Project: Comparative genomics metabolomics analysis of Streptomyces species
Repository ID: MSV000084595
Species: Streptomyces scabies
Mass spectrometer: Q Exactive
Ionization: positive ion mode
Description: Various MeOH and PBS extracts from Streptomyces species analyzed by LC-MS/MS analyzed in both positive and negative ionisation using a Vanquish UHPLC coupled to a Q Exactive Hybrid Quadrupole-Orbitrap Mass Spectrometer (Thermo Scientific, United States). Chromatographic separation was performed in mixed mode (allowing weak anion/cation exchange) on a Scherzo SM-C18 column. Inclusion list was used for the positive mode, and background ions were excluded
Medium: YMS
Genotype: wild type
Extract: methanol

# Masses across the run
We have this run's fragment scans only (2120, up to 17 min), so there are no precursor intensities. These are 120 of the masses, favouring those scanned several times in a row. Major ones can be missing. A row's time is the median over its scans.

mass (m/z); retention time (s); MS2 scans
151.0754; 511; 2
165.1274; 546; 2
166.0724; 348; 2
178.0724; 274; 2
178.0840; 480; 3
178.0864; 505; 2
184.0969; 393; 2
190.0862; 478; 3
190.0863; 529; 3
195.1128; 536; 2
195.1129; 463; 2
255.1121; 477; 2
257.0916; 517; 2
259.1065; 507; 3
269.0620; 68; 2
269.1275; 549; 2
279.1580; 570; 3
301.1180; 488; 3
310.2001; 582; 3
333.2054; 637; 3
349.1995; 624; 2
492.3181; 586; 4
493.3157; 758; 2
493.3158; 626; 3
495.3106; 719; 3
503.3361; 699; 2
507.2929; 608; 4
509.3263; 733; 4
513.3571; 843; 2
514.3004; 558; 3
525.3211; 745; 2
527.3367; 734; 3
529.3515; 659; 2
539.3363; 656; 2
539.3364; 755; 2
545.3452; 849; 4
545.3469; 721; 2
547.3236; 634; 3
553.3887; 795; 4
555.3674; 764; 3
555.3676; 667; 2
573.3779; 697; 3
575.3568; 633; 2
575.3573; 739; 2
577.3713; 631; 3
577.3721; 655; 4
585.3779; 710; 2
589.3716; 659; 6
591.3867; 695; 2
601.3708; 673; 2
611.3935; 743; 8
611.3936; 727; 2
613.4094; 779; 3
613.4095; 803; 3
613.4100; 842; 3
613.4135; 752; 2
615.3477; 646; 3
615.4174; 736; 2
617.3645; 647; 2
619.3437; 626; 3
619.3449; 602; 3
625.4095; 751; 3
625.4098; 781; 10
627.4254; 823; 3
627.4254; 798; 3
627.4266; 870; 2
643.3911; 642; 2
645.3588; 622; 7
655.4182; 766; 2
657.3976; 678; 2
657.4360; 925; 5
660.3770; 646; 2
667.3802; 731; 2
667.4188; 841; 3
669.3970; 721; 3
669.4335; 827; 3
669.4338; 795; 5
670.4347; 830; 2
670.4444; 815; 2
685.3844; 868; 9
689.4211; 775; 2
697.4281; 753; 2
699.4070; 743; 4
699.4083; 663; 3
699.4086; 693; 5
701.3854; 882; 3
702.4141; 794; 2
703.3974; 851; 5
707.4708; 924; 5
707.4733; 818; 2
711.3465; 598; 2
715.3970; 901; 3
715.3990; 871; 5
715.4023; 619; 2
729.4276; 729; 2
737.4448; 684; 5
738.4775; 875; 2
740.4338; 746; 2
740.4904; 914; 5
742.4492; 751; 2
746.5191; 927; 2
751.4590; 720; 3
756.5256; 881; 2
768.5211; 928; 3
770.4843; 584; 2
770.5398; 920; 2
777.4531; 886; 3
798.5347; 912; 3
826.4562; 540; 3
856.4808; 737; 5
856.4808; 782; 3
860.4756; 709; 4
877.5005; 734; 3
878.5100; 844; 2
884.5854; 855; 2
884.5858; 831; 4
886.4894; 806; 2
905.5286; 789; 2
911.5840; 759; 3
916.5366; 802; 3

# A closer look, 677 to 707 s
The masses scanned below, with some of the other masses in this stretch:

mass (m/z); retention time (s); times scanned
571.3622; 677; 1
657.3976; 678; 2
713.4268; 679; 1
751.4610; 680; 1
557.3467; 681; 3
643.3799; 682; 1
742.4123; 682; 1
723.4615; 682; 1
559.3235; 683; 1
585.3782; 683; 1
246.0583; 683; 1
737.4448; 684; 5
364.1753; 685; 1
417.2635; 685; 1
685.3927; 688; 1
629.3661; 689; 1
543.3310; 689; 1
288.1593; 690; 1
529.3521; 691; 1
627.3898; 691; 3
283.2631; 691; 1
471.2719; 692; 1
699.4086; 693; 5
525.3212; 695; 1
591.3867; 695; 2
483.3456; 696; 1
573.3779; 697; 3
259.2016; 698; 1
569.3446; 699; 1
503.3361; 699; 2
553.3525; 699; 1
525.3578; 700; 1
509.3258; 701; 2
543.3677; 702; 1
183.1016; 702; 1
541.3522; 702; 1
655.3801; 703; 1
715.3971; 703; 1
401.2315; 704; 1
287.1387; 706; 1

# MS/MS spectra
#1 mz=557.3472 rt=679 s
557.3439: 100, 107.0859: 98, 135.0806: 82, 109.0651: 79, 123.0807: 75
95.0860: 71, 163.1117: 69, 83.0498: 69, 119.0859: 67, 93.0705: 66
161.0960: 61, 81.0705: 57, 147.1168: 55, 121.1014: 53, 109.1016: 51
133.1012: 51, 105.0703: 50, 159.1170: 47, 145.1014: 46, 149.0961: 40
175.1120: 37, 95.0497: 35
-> Candidate ion formulas, none certain: C33H49O7+ 0.83. The first would be C33H48O7 as [M+H]+. Assuming C33H49O7+: fragments: 175.1120 C12H15O+, 163.1117 C11H15O+, 161.0960 C11H13O+, 159.1170 C12H15+, 149.0961 C10H13O+, 147.1168 C11H15+, 145.1014 C11H13+, 135.0806 C9H11O+, 133.1012 C10H13+, 123.0807 C8H11O+, 121.1014 C9H13+, 119.0859 C9H11+, 109.1016 C8H13+, 109.0651 C7H9O+, 107.0859 C8H11+, 105.0703 C8H9+, 95.0860 C7H11+, 95.0497 C6H7O+, 93.0705 C7H9+, 83.0498 C5H7O+, 81.0705 C6H9+.

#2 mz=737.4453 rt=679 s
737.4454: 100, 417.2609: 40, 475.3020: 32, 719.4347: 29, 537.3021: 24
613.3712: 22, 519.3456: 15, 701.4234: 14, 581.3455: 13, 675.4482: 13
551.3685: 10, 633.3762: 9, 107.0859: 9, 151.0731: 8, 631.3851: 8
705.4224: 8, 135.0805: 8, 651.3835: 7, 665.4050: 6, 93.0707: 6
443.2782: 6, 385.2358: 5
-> C38H66NaO12+; most likely C38H66O12 as [M+Na]+. No structure assigned. (p = 0.82).
Peak assignments:
- m/z 93.0707 C7H9+
- m/z 107.0859 C8H11+
- m/z 135.0805 C9H11O+
- m/z 151.0731 C7H12NaO2+
- m/z 385.2358 C22H34NaO4+
- m/z 417.2609 C23H38NaO5+
- m/z 443.2782 C25H40NaO5+
- m/z 631.3851 C36H55O9+
- m/z 719.4347 C38H64NaO11+ (H2O lost)
- m/z 737.4454 precursor

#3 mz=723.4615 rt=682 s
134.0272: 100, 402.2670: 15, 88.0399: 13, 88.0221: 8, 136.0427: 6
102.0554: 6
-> Small ions: 102.0554 C4H8NO2+, 88.0399 C3H6NO2+.

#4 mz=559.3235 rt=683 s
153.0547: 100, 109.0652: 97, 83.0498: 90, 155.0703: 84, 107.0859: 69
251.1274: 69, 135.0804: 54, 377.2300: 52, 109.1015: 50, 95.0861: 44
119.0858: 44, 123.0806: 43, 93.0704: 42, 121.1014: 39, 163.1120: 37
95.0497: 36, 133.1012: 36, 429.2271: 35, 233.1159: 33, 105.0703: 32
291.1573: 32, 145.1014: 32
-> Small ions: 163.1120 C11H15O+, 155.0703 C8H11O3+, 153.0547 C8H9O3+, 145.1014 C11H13+, 135.0804 C9H11O+, 133.1012 C10H13+, 123.0806 C8H11O+, 121.1014 C9H13+, 119.0858 C9H11+, 109.1015 C8H13+, 109.0652 C7H9O+, 107.0859 C8H11+, 105.0703 C8H9+, 95.0861 C7H11+, 95.0497 C6H7O+, 93.0704 C7H9+, 83.0498 C5H7O+.

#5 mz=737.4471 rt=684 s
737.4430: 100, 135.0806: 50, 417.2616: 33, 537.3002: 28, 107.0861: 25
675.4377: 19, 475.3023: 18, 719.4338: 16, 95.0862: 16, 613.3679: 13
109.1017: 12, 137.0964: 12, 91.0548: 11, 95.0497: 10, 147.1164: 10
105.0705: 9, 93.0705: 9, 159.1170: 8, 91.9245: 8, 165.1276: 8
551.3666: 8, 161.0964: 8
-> Small ions: 165.1276 C11H17O+, 159.1170 C12H15+, 137.0964 C9H13O+, 135.0806 C9H11O+, 109.1017 C8H13+, 107.0861 C8H11+, 105.0705 C8H9+, 95.0497 C6H7O+, 93.0705 C7H9+, 91.0548 C7H7+. Possible markers: 91.0548 (benzyl or tropylium).

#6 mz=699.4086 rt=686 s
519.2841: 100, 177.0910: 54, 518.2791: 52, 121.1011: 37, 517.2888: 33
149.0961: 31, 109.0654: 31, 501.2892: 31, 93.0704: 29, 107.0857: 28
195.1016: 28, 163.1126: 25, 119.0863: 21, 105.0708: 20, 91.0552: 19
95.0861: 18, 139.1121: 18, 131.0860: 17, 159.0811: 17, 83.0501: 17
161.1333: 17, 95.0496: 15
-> Small ions: 149.0961 C10H13O+, 139.1121 C9H15O+, 131.0860 C10H11+, 121.1011 C9H13+, 109.0654 C7H9O+, 107.0857 C8H11+, 95.0861 C7H11+, 95.0496 C6H7O+, 93.0704 C7H9+.

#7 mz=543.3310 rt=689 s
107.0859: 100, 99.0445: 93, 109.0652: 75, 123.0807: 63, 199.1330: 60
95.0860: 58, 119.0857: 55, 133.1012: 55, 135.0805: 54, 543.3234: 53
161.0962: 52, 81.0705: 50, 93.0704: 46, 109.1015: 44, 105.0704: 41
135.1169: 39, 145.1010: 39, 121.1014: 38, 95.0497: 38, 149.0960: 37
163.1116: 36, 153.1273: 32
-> Candidate ion formulas, none certain: C32H47O7+ 0.77. The first would be C32H46O7 as [M+H]+. Assuming C32H47O7+: fragment formulas: 199.1330 C11H19O3+, 163.1116 C11H15O+, 161.0962 C11H13O+, 153.1273 C10H17O+, 149.0960 C10H13O+, 145.1010 C11H13+, 135.1169 C10H15+, 135.0805 C9H11O+, 133.1012 C10H13+, 123.0807 C8H11O+, 121.1014 C9H13+, 119.0857 C9H11+, 109.1015 C8H13+, 109.0652 C7H9O+, 107.0859 C8H11+, 105.0704 C8H9+, 99.0445 C5H7O2+, 95.0860 C7H11+, 95.0497 C6H7O+, 93.0704 C7H9+, 81.0705 C6H9+.

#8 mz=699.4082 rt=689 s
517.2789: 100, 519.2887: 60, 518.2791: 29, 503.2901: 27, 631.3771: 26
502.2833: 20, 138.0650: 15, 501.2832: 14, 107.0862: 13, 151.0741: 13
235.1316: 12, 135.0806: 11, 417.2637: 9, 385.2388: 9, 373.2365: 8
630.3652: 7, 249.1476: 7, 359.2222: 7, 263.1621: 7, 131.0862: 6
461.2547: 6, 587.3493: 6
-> Small ions: 135.0806 C9H11O+, 131.0862 C10H11+.

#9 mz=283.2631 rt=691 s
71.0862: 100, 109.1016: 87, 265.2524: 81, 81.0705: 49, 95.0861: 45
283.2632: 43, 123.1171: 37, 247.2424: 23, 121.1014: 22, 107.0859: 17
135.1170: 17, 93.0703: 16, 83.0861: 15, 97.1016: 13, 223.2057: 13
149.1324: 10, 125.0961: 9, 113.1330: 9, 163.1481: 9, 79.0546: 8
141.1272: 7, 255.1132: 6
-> C18H35O2+; most likely C18H34O2 as [M+H]+. No structure assigned. (p = 0.76).
Peak assignments:
- m/z 71.0862 C5H11+
- m/z 79.0546 C6H7+
- m/z 81.0705 C6H9+
- m/z 83.0861 C6H11+
- m/z 93.0703 C7H9+
- m/z 95.0861 C7H11+
- m/z 97.1016 C7H13+
- m/z 107.0859 C8H11+
- m/z 109.1016 C8H13+
- m/z 113.1330 C8H17+
- m/z 121.1014 C9H13+
- m/z 123.1171 C9H15+
- m/z 125.0961 C8H13O+
- m/z 135.1170 C10H15+
- m/z 141.1272 C9H17O+
- m/z 149.1324 C11H17+
- m/z 223.2057 C15H27O+ (C3H8O lost)
- m/z 247.2424 C18H31+ (2 H2O lost)
- m/z 265.2524 C18H33O+ (H2O lost)
- m/z 283.2632 precursor

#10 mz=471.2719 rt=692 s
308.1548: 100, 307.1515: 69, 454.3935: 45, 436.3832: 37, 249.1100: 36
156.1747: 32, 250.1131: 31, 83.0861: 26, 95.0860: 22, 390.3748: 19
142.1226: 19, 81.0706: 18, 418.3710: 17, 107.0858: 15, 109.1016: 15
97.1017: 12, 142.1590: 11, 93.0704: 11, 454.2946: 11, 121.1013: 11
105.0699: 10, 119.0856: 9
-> Small ions: 156.1747 C10H22N+, 142.1590 C9H20N+, 142.1226 C8H16NO+, 121.1013 C9H13+, 119.0856 C9H11+, 109.1016 C8H13+, 107.0858 C8H11+, 105.0699 C8H9+, 97.1017 C7H13+, 95.0860 C7H11+, 93.0704 C7H9+, 83.0861 C6H11+.

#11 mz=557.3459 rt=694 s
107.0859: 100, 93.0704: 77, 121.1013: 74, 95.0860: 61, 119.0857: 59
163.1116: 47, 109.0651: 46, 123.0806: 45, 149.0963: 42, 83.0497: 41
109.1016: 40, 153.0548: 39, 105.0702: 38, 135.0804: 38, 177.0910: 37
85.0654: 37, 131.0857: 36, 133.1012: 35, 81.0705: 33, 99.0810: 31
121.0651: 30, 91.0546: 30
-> C33H49O7+; most likely C33H48O7 as [M+H]+. No structure assigned. (p = 0.80).
Peak assignments:
- m/z 81.0705 C6H9+
- m/z 83.0497 C5H7O+
- m/z 85.0654 C5H9O+
- m/z 91.0546 C7H7+
- m/z 93.0704 C7H9+
- m/z 95.0860 C7H11+
- m/z 99.0810 C6H11O+
- m/z 105.0702 C8H9+
- m/z 107.0859 C8H11+
- m/z 109.0651 C7H9O+
- m/z 109.1016 C8H13+
- m/z 119.0857 C9H11+
- m/z 121.0651 C8H9O+
- m/z 121.1013 C9H13+
- m/z 123.0806 C8H11O+
- m/z 131.0857 C10H11+
- m/z 133.1012 C10H13+
- m/z 135.0804 C9H11O+
- m/z 149.0963 C10H13O+
- m/z 153.0548 C8H9O3+
- m/z 163.1116 C11H15O+
- m/z 177.0910 C11H13O2+
Possible structures for C33H48O7 [M+H]+ (probability):
- Kazusamycin, CCC(C=CC1OC(=O)C=CC1C)=CC(C)CC=CC(C)=CC(CO)C(=O)C(C)C(O)C(C)CC(C)=CC(=O)O, p=0.10
- something else, p=0.90

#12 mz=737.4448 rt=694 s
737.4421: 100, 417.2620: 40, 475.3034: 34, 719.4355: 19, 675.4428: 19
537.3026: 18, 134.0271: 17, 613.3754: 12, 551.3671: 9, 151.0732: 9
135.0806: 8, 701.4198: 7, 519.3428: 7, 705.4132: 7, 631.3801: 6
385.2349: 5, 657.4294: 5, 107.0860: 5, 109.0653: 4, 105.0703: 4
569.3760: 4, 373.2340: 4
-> C38H66NaO12+; most likely C38H66O12 as [M+Na]+. No structure assigned. (p = 0.80).
Peak assignments:
- m/z 105.0703 C8H9+
- m/z 107.0860 C8H11+
- m/z 109.0653 C7H9O+
- m/z 135.0806 C9H11O+
- m/z 151.0732 C7H12NaO2+
- m/z 385.2349 C22H34NaO4+
- m/z 417.2620 C23H38NaO5+
- m/z 475.3034 C26H44NaO6+
- m/z 613.3754 C36H53O8+
- m/z 719.4355 C38H64NaO11+ (H2O lost)
- m/z 737.4421 precursor

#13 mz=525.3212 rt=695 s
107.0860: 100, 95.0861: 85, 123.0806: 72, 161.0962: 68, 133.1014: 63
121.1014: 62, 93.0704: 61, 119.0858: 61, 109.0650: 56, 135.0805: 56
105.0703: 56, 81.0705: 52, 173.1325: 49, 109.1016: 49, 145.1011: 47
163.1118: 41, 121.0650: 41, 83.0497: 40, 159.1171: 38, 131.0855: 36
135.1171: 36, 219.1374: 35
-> Tentative composition C32H45O6+. (p = 0.61).
Peak assignments:
- m/z 81.0705 C6H9+
- m/z 83.0497 C5H7O+
- m/z 93.0704 C7H9+
- m/z 95.0861 C7H11+
- m/z 105.0703 C8H9+
- m/z 107.0860 C8H11+
- m/z 109.0650 C7H9O+
- m/z 109.1016 C8H13+
- m/z 119.0858 C9H11+
- m/z 121.0650 C8H9O+
- m/z 121.1014 C9H13+
- m/z 123.0806 C8H11O+
- m/z 131.0855 C10H11+
- m/z 133.1014 C10H13+
- m/z 135.0805 C9H11O+
- m/z 135.1171 C10H15+
- m/z 145.1011 C11H13+
- m/z 159.1171 C12H15+
- m/z 161.0962 C11H13O+
- m/z 163.1118 C11H15O+
- m/z 173.1325 C13H17+
- m/z 219.1374 C14H19O2+

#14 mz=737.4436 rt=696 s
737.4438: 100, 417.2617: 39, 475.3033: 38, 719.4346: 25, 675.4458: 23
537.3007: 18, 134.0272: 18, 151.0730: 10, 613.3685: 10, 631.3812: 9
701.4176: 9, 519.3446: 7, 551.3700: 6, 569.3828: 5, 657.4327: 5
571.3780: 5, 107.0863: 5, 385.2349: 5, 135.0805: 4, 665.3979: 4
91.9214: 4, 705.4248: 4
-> C38H66NaO12+; most likely C38H66O12 as [M+Na]+. No structure assigned. (p = 0.80).
Peak assignments:
- m/z 107.0863 C8H11+
- m/z 135.0805 C9H11O+
- m/z 151.0730 C7H12NaO2+
- m/z 385.2349 C22H34NaO4+
- m/z 417.2617 C23H38NaO5+
- m/z 475.3033 C26H44NaO6+
- m/z 569.3828 C33H54NaO6+
- m/z 631.3812 C34H56NaO9+
- m/z 675.4458 C37H64NaO9+ (CH2O3 lost)
- m/z 719.4346 C38H64NaO11+ (H2O lost)
- m/z 737.4438 precursor

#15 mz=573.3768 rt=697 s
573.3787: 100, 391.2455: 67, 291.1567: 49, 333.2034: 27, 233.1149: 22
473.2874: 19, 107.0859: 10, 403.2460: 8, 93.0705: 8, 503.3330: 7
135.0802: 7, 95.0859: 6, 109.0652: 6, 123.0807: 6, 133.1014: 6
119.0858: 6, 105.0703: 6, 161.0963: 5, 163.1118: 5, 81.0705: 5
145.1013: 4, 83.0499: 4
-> The ion is C34H53O7+. This scan alone may not settle the call.

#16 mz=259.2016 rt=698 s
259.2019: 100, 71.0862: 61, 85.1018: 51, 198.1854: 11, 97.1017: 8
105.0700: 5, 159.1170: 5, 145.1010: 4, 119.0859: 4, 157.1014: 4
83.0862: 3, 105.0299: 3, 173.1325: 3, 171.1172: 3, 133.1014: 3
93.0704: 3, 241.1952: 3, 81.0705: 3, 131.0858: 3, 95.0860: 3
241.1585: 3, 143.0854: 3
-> C13H27N2O3+; most likely C13H26N2O3 as [M+H]+. No structure assigned. (p = 0.77).
Peak assignments:
- m/z 71.0862 C5H11+
- m/z 81.0705 C6H9+
- m/z 83.0862 C6H11+
- m/z 85.1018 C6H13+
- m/z 93.0704 C7H9+
- m/z 95.0860 C7H11+
- m/z 97.1017 C7H13+
- m/z 105.0299 C2H5N2O3+
- m/z 105.0700 C8H9+
- m/z 119.0859 C9H11+
- m/z 131.0858 C10H11+
- m/z 133.1014 C10H13+
- m/z 145.1010 C11H13+
- m/z 159.1170 C12H15+
- m/z 198.1854 C12H24NO+ (CH3NO2 lost)
- m/z 259.2019 precursor

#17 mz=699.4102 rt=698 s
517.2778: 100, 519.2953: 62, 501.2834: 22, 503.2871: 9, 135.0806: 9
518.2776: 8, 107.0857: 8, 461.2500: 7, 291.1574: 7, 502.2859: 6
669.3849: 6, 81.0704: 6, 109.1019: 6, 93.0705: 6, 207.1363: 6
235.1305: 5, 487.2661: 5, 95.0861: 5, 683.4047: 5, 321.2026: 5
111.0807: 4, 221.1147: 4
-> Small ions: 135.0806 C9H11O+, 107.0857 C8H11+, 93.0705 C7H9+, 81.0704 C6H9+.

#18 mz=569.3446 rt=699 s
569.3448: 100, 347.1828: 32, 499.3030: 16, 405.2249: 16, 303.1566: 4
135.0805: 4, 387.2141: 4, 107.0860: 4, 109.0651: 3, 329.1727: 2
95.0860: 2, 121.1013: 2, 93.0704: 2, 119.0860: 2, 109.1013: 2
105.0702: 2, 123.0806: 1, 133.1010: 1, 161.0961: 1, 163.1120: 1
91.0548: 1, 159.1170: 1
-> C32H50NaO7+; most likely C32H50O7 as [M+Na]+. No structure assigned. (p = 0.84).
Peak assignments:
- m/z 93.0704 C7H9+
- m/z 95.0860 C7H11+
- m/z 105.0702 C8H9+
- m/z 107.0860 C8H11+
- m/z 109.0651 C7H9O+
- m/z 109.1013 C8H13+
- m/z 119.0860 C9H11+
- m/z 121.1013 C9H13+
- m/z 123.0806 C8H11O+
- m/z 133.1010 C10H13+
- m/z 135.0805 C9H11O+
- m/z 303.1566 C16H24NaO4+
- m/z 329.1727 C18H26NaO4+
- m/z 347.1828 C18H28NaO5+
- m/z 387.2141 C21H32NaO5+
- m/z 405.2249 C21H34NaO6+
- m/z 499.3030 C28H44NaO6+ (C4H6O lost)
- m/z 569.3448 precursor

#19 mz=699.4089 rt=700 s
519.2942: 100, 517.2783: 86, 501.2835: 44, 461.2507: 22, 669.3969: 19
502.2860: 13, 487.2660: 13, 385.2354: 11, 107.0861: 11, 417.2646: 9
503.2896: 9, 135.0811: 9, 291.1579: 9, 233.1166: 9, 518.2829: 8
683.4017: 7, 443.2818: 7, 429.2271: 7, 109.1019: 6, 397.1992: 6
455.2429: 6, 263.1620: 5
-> Small ions: 135.0811 C9H11O+, 107.0861 C8H11+. Candidate ion formulas, none certain: C42H53F2N4O3+ 0.40.

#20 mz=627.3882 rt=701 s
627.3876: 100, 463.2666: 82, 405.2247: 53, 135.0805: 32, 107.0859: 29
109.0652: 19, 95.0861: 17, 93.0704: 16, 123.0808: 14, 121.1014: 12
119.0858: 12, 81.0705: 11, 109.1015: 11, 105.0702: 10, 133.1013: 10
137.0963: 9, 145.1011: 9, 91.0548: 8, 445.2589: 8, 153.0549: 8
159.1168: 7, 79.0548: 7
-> Tentative composition C37H55O8+. This ion alone may not settle the call. (p = 0.61).
Peak assignments:
- m/z 79.0548 C6H7+
- m/z 81.0705 C6H9+
- m/z 91.0548 C7H7+
- m/z 93.0704 C7H9+
- m/z 95.0861 C7H11+
- m/z 105.0702 C8H9+
- m/z 107.0859 C8H11+
- m/z 109.0652 C7H9O+
- m/z 109.1015 C8H13+
- m/z 119.0858 C9H11+
- m/z 121.1014 C9H13+
- m/z 123.0808 C8H11O+
- m/z 133.1013 C10H13+
- m/z 135.0805 C9H11O+
- m/z 137.0963 C9H13O+
- m/z 145.1011 C11H13+
- m/z 153.0549 C8H9O3+
- m/z 159.1168 C12H15+
- m/z 445.2589 C26H37O6+
- m/z 627.3876 precursor

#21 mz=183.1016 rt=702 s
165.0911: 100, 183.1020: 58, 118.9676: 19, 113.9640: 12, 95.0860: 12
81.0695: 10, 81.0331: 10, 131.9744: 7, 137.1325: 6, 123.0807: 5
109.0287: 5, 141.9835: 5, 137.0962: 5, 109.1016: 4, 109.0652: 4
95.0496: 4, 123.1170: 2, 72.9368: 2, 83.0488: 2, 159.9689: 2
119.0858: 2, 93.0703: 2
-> C10H15O3+; most likely C10H14O3 as [M+H]+. No structure assigned. (p = 0.83).
Peak assignments:
- m/z 81.0331 C5H5O+
- m/z 81.0695 C6H9+
- m/z 95.0860 C7H11+ (C3H4O3 lost)
- m/z 109.0287 C6H5O2+ (C4H10O lost)
- m/z 109.0652 C7H9O+ (C3H6O2 lost)
- m/z 109.1016 C8H13+ (C2H2O3 lost)
- m/z 123.0807 C8H11O+ (C2H4O2 lost)
- m/z 137.0962 C9H13O+ (CH2O2 lost)
- m/z 165.0911 C10H13O2+ (H2O lost)
- m/z 183.1020 precursor

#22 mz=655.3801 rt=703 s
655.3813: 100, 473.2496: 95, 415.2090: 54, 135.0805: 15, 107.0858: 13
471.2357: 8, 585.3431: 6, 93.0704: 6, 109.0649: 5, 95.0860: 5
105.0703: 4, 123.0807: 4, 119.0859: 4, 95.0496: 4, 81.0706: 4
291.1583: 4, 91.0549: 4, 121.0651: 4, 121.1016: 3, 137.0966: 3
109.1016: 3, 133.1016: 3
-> Small ions: 135.0805 C9H11O+, 109.0649 C7H9O+, 107.0858 C8H11+, 95.0860 C7H11+, 93.0704 C7H9+. Candidate ion formulas, none certain: C33H55N2O11+ 0.42.

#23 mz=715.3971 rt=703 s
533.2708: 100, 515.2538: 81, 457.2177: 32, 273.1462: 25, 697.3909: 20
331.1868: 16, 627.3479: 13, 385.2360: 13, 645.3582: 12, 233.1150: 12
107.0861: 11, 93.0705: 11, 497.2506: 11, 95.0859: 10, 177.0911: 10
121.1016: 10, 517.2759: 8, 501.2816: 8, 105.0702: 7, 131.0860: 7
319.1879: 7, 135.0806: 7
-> Small ions: 135.0806 C9H11O+, 131.0860 C10H11+, 121.1016 C9H13+, 107.0861 C8H11+, 105.0702 C8H9+, 95.0859 C7H11+.

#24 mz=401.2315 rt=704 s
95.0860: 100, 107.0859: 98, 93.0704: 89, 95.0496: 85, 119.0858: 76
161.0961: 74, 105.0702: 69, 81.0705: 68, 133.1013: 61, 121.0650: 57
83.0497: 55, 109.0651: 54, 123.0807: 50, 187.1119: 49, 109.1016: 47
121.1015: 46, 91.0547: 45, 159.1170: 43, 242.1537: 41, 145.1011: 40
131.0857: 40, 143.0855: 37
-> Small ions: 161.0961 C11H13O+, 159.1170 C12H15+, 145.1011 C11H13+, 143.0855 C11H11+, 133.1013 C10H13+, 131.0857 C10H11+, 123.0807 C8H11O+, 121.1015 C9H13+, 121.0650 C8H9O+, 119.0858 C9H11+, 109.1016 C8H13+, 109.0651 C7H9O+, 107.0859 C8H11+, 105.0702 C8H9+, 95.0860 C7H11+, 95.0496 C6H7O+, 93.0704 C7H9+, 91.0547 C7H7+, 83.0497 C5H7O+. Possible markers: 91.0547 (benzyl or tropylium).

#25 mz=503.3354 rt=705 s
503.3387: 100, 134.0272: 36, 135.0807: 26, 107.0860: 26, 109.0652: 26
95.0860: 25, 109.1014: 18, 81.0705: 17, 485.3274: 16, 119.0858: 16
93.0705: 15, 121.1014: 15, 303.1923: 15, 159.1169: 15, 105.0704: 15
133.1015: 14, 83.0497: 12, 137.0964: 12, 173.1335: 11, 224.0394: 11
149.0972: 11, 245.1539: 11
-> Small ions: 159.1169 C12H15+, 137.0964 C9H13O+, 135.0807 C9H11O+, 133.1015 C10H13+, 121.1014 C9H13+, 119.0858 C9H11+, 109.1014 C8H13+, 109.0652 C7H9O+, 107.0860 C8H11+, 105.0704 C8H9+, 95.0860 C7H11+, 93.0705 C7H9+, 83.0497 C5H7O+, 81.0705 C6H9+.

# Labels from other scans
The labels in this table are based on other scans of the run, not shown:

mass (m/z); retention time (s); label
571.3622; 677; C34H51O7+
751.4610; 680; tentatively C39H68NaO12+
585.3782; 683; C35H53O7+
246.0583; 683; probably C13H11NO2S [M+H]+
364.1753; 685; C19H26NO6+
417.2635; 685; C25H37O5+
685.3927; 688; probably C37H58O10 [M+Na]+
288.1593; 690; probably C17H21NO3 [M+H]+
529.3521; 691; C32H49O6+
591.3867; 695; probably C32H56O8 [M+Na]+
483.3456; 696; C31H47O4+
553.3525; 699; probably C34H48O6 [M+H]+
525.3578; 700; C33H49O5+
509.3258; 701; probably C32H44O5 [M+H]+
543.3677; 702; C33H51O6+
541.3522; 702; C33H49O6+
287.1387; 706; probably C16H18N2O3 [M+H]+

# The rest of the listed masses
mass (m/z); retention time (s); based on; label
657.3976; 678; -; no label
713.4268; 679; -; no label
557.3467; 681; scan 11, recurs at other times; probably C33H48O7 [M+H]+ (perhaps background, or a peak's tail)
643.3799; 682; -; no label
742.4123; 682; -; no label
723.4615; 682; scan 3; no label
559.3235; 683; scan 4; no label
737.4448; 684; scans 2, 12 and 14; probably C38H66O12 [M+Na]+
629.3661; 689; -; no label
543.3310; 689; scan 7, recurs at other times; no label (perhaps background, or a peak's tail)
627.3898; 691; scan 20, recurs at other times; tentatively C37H55O8+ (perhaps background, or a peak's tail)
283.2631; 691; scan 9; probably C18H34O2 [M+H]+
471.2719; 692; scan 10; no label
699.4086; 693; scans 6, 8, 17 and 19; no label
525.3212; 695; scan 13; tentatively C32H45O6+
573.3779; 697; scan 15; probably C34H53O7+
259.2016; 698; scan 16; probably C13H26N2O3 [M+H]+
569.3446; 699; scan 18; probably C32H50O7 [M+Na]+
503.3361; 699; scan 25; no label
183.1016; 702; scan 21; probably C10H14O3 [M+H]+
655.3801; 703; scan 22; no label
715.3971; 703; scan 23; no label
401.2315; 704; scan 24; no label